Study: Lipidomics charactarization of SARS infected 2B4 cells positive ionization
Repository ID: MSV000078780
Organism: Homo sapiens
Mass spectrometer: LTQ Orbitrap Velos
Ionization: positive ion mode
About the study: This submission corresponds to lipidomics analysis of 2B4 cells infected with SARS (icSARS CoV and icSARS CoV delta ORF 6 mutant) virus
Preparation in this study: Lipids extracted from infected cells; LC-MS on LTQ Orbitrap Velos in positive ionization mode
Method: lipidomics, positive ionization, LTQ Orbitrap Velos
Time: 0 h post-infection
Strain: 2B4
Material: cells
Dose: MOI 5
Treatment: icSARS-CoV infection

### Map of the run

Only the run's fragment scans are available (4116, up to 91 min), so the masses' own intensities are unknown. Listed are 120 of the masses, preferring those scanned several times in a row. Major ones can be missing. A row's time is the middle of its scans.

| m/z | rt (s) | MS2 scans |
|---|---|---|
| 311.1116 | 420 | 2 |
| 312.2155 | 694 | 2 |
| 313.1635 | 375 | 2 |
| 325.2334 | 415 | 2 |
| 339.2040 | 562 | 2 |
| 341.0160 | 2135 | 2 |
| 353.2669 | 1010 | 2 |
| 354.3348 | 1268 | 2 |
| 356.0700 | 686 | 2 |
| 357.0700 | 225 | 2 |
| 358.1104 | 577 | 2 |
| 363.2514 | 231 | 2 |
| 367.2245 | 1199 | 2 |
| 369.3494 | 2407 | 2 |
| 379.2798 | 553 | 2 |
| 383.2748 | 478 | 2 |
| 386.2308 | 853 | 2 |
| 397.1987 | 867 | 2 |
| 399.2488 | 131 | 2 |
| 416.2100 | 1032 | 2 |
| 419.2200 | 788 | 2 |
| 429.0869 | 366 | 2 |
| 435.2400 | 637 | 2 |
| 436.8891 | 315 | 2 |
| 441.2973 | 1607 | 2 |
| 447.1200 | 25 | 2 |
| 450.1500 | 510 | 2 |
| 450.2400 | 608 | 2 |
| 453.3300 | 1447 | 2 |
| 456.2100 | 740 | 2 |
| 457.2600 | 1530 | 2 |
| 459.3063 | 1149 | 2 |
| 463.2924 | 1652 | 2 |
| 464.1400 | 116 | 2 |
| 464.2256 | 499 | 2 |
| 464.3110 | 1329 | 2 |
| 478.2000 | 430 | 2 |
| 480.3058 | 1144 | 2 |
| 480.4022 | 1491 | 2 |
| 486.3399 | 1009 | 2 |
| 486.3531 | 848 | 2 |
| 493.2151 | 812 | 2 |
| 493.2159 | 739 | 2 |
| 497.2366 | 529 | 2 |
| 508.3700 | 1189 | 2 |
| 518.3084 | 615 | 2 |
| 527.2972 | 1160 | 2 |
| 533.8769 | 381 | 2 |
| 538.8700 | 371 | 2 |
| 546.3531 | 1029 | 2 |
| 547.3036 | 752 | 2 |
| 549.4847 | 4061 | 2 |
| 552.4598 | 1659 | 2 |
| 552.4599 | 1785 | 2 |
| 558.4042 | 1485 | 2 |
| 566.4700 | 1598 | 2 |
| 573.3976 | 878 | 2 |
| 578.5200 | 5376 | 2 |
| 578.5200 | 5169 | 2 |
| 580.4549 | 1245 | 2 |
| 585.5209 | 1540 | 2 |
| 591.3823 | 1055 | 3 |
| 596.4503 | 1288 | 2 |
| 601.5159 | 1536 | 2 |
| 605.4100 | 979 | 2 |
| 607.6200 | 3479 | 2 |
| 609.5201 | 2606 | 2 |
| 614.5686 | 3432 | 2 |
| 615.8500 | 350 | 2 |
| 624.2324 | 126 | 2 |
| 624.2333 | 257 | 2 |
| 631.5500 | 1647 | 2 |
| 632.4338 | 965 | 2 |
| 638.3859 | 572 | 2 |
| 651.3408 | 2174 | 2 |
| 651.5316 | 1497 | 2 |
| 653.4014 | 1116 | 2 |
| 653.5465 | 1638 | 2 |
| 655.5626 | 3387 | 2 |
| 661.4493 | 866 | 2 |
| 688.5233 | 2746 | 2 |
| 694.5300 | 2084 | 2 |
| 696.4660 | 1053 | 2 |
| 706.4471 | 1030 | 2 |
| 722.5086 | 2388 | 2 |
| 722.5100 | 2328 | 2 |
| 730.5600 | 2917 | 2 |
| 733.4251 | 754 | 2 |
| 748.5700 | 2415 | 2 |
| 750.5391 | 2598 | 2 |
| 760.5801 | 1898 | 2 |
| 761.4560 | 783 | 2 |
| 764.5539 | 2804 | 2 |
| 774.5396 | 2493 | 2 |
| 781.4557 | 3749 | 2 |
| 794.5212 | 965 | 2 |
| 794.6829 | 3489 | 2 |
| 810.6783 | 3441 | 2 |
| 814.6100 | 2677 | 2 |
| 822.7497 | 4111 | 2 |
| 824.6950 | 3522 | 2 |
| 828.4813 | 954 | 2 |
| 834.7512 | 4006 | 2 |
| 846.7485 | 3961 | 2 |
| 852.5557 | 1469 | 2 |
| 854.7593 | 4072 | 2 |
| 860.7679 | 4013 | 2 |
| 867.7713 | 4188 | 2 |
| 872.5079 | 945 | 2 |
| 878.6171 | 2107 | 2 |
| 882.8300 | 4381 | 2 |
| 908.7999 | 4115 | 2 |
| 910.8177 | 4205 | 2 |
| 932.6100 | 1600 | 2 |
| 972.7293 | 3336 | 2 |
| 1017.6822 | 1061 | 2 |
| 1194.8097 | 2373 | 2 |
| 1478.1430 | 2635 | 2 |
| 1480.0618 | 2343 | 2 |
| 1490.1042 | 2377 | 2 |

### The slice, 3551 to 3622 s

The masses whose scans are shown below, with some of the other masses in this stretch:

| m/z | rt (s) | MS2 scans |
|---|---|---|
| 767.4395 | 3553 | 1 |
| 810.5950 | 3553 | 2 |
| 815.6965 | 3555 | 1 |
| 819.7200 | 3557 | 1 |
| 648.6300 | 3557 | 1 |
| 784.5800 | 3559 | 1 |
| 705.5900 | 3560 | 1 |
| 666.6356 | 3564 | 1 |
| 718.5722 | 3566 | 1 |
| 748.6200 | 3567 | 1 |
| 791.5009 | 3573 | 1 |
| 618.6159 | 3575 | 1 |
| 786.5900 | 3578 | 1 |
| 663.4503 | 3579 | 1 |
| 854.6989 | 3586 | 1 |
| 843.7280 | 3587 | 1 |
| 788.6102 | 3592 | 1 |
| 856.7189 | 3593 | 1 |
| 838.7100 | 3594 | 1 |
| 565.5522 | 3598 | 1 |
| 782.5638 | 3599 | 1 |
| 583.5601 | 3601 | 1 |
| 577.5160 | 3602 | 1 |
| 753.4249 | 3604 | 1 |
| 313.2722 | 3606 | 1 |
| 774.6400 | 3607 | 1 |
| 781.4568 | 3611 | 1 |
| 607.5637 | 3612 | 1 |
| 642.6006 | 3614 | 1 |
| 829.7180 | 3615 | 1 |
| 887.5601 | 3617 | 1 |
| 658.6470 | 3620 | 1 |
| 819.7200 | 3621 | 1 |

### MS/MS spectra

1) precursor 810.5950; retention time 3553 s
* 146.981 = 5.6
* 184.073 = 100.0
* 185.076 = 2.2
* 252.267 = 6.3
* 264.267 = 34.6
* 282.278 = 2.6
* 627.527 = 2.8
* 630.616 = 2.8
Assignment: Lipid PC 38:4 (C46H84NO8P, [M+H]+); chains and positions are not fixed.
Annotated peaks:
- 184.073 C5H15NO4P+
- 252.267 C17H34N+
- 264.267 C18H34N+

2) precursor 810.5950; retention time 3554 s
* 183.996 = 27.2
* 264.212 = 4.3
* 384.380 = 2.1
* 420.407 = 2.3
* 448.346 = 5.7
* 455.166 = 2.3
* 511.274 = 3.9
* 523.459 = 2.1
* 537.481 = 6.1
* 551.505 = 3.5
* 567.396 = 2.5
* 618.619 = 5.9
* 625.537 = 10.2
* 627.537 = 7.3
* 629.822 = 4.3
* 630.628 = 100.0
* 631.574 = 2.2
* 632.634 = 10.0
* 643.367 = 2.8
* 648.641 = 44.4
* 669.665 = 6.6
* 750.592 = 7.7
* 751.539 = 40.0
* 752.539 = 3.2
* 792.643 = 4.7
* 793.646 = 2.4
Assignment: The ion is C46H85NO8P+. Likely class: Glycerophospholipids. This scan alone may not settle the call.

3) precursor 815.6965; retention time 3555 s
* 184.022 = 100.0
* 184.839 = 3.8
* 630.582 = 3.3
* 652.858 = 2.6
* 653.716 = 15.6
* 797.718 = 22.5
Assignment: Tentative composition C47H96N2O6P+. This scan alone may not settle the call.

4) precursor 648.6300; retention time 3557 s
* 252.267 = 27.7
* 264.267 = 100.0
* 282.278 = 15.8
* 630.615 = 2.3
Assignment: Likely formula C42H81NO3 ([M+H]+, ion C42H82NO3+). Likely class: Sphingolipids.
Annotated peaks:
- 252.267 C17H34N+
- 264.267 C18H34N+
- 282.278 C18H36NO+

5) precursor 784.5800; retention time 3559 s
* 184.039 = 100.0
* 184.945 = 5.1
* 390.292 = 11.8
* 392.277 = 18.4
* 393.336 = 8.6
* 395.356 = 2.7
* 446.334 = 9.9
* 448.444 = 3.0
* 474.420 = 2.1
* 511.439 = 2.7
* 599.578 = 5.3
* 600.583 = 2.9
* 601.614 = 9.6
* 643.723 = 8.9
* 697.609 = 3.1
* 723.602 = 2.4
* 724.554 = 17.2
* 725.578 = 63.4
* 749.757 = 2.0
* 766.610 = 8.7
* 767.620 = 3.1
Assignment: Tentatively the lipid PC 36:3 (C44H82NO8P, [M+H]+).
Annotated peaks:
- 184.039 C11H6NO2+
- 392.277 C23H38NO4+
- 393.336 C25H45O3+

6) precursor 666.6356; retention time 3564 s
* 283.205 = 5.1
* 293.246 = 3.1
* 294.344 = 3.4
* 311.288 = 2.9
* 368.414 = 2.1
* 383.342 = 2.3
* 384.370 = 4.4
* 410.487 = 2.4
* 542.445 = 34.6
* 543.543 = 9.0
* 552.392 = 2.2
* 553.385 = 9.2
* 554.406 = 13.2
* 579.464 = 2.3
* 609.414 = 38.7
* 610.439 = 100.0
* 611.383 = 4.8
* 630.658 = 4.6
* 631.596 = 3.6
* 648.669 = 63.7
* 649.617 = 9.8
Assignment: Tentative composition C42H84NO4+. Much of the strong signal is not assigned to this ion.

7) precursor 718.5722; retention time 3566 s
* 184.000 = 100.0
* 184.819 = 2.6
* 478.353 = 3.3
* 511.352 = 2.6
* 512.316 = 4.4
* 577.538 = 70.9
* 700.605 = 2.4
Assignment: Tentative formulas, best first: C40H81NO7P+, score 0.46. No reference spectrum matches.

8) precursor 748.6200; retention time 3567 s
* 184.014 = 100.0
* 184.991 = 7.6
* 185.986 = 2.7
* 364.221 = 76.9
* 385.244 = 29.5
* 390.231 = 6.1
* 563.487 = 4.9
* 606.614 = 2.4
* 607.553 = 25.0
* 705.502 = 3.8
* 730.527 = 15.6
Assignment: Tentative composition C42H87NO7P+. This scan alone may not settle the call.

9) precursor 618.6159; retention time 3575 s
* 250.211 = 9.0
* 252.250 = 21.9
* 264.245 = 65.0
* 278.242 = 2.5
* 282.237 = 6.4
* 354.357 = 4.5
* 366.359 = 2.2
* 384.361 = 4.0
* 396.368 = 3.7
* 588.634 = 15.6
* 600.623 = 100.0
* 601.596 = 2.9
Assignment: Tentative composition C41H80NO2+. This scan alone may not settle the call. Much of the strong signal is not assigned to this ion.

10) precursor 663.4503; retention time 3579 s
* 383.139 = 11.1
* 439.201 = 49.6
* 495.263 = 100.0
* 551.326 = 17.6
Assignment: Likely Tris(2,4-di-tert-butylphenyl)phosphate, CC(C)(C)c1ccc(OP(=O)(Oc2ccc(C(C)(C)C)cc2C(C)(C)C)Oc2ccc(C(C)(C)C)cc2C(C)(C)C)c(C(C)(C)C)c1 or a close isomer (C42H63O4P, [M+H]+). Likely class: Organic phosphoric acids and derivatives.
Annotated peaks:
- 383.139 C22H24O4P+
- 439.201 C26H32O4P+
- 495.263 C30H40O4P+
- 551.326 C34H48O4P+
Chance of each structure for C42H63O4P [M+H]+:
- Tris(2,4-di-tert-butylphenyl)phosphate, CC(C)(C)c1ccc(OP(=O)(Oc2ccc(C(C)(C)C)cc2C(C)(C)C)Oc2ccc(C(C)(C)C)cc2C(C)(C)C)c(C(C)(C)C)c1: 0.43
- tris(3,5-ditert-butylphenyl) phosphate, CC(C)(C)c1cc(OP(=O)(Oc2cc(C(C)(C)C)cc(C(C)(C)C)c2)Oc2cc(C(C)(C)C)cc(C(C)(C)C)c2)cc(C(C)(C)C)c1: 0.03
- not listed: 0.54

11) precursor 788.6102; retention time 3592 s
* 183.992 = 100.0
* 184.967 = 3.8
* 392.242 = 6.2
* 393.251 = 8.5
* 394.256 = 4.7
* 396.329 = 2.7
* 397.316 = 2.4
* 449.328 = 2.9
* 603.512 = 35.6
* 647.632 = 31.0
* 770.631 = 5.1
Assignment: Tentative composition C44H87NO8P+. This scan alone may not settle the call.
Annotated peaks:
- 183.992 C7H5O4P+•
- 392.242 C22H34NO5+
- 394.256 C22H36NO5+
- 647.632 C43H83O3+

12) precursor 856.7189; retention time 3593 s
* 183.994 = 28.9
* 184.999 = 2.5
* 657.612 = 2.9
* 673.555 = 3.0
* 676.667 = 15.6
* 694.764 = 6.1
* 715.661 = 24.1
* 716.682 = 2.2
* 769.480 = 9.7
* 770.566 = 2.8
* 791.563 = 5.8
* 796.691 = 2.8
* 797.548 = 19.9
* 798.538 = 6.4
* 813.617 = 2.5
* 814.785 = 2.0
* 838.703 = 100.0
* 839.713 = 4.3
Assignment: Tentative composition C50H98NO9+.

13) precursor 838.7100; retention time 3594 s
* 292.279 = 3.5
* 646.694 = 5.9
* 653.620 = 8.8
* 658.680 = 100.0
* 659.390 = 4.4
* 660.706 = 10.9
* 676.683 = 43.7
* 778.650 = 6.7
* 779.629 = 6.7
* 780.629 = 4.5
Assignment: Tentative composition C50H96NO8+. Likely class: Sphingolipids. This scan alone may not settle the call.
Annotated peaks:
- 658.680 C45H88NO+
- 676.683 C49H88+•
- 778.650 C47H88NO7+
- 780.629 C46H86NO8+

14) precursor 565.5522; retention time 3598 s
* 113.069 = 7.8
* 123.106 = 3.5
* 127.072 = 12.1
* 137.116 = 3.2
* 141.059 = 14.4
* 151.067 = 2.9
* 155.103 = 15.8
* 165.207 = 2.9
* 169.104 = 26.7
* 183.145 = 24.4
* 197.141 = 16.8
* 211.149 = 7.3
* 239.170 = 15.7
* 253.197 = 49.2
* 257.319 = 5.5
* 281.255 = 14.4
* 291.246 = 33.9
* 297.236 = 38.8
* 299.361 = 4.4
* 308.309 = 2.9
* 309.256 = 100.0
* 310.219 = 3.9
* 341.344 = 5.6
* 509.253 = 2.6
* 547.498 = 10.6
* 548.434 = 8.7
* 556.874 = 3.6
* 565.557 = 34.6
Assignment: Tentative composition C37H73O3+. Another ion of the same compound would help confirm this. Much of the strong signal is not assigned to this ion.

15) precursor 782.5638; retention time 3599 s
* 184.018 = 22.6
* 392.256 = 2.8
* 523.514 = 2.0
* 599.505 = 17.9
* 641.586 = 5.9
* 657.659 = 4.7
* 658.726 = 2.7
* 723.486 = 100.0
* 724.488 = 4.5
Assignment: Tentative composition C42H82NNaO8P+.

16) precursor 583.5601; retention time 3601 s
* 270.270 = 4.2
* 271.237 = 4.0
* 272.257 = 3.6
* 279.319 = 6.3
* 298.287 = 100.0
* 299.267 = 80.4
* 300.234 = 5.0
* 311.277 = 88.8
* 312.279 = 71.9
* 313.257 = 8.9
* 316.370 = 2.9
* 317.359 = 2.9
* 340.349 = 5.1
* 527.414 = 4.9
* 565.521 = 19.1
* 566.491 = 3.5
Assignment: Tentative composition C37H75O4+. This scan alone may not settle the call.

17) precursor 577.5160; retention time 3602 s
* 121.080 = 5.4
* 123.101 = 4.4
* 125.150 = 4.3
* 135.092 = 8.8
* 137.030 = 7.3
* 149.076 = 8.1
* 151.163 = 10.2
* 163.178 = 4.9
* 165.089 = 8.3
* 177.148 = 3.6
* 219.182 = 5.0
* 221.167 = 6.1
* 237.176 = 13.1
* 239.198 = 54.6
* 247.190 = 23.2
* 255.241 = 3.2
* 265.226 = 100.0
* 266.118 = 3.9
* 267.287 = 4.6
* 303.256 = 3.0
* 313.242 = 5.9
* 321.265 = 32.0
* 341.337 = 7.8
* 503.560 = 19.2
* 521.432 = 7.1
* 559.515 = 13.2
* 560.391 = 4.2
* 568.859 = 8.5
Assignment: The ion is C37H69O4+. This scan alone may not settle the call.

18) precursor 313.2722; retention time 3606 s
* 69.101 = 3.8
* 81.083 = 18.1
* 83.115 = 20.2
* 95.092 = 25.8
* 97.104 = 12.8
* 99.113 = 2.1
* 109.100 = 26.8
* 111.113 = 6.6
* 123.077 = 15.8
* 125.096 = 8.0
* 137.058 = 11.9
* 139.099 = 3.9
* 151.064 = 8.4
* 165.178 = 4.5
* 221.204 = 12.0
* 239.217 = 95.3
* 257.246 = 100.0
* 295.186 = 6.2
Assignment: Tentative composition C19H37O3+. Much of the strong signal is not assigned to this ion.

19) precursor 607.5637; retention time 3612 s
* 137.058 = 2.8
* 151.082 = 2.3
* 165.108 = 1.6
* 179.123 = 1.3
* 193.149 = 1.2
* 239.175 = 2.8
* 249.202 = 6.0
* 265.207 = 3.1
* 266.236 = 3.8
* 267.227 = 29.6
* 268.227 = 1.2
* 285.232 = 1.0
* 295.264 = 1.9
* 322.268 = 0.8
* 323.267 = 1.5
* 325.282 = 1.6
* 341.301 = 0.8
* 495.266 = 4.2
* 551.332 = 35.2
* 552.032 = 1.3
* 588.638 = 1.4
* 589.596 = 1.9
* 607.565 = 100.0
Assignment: The ion is C39H75O4+. This scan alone may not settle the call.

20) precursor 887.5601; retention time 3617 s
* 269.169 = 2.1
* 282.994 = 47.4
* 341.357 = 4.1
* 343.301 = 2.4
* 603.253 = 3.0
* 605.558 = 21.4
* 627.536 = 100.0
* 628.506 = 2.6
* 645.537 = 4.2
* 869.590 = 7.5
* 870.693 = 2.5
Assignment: Tentative composition C47H84O13P+.

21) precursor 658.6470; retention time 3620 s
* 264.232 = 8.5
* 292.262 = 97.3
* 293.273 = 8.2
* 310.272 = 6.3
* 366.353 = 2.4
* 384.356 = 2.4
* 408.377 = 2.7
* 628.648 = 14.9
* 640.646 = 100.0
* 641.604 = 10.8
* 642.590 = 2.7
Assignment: Tentative composition C44H84NO2+.

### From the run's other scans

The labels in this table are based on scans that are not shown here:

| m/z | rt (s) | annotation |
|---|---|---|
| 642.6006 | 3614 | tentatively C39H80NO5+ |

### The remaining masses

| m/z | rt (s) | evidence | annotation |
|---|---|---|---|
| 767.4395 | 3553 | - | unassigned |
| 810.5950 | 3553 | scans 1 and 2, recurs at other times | PC 38:4, C46H84NO8P [M+H]+ (perhaps background, or a peak's tail) |
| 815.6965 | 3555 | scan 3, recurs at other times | tentatively C47H96N2O6P+ (perhaps background, or a peak's tail) |
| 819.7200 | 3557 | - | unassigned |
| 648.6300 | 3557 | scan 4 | probably C42H81NO3 [M+H]+ |
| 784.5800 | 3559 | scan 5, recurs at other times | tentatively PC 36:3, C44H82NO8P [M+H]+ (perhaps background, or a peak's tail) |
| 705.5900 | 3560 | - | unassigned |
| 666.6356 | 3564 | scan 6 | tentatively C42H84NO4+ (the spectrum may be mixed) |
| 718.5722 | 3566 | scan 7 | unassigned |
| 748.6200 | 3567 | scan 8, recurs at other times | tentatively C42H87NO7P+ (perhaps background, or a peak's tail) |
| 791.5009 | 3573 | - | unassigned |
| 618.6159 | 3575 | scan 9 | tentatively C41H80NO2+ (the spectrum may be mixed) |
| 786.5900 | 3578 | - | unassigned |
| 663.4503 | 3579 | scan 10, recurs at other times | likely Tris(2,4-di-tert-butylphenyl)phosphate or an isomer, C42H63O4P [M+H]+, usually a lab contaminant (perhaps background, or a peak's tail) |
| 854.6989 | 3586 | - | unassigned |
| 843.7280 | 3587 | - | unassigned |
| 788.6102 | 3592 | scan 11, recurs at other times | tentatively C44H87NO8P+ (perhaps background, or a peak's tail) |
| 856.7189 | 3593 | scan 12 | tentatively C50H98NO9+ |
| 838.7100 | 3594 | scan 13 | tentatively C50H96NO8+ |
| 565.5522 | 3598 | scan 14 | tentatively C37H73O3+ (the spectrum may be mixed) |
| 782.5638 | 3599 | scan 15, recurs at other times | tentatively C42H82NNaO8P+ (perhaps background, or a peak's tail) |
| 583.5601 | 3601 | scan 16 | tentatively C37H75O4+ |
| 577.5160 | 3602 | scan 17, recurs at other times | probably C37H69O4+ (perhaps background, or a peak's tail) |
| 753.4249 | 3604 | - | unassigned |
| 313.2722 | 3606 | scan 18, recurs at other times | tentatively C19H37O3+ (the spectrum may be mixed) (perhaps background, or a peak's tail) |
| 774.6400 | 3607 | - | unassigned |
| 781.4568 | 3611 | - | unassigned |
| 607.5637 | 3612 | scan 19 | probably C39H75O4+ |
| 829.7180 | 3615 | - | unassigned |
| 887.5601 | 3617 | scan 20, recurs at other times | tentatively C47H84O13P+ (perhaps background, or a peak's tail) |
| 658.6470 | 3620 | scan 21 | tentatively C44H84NO2+ |
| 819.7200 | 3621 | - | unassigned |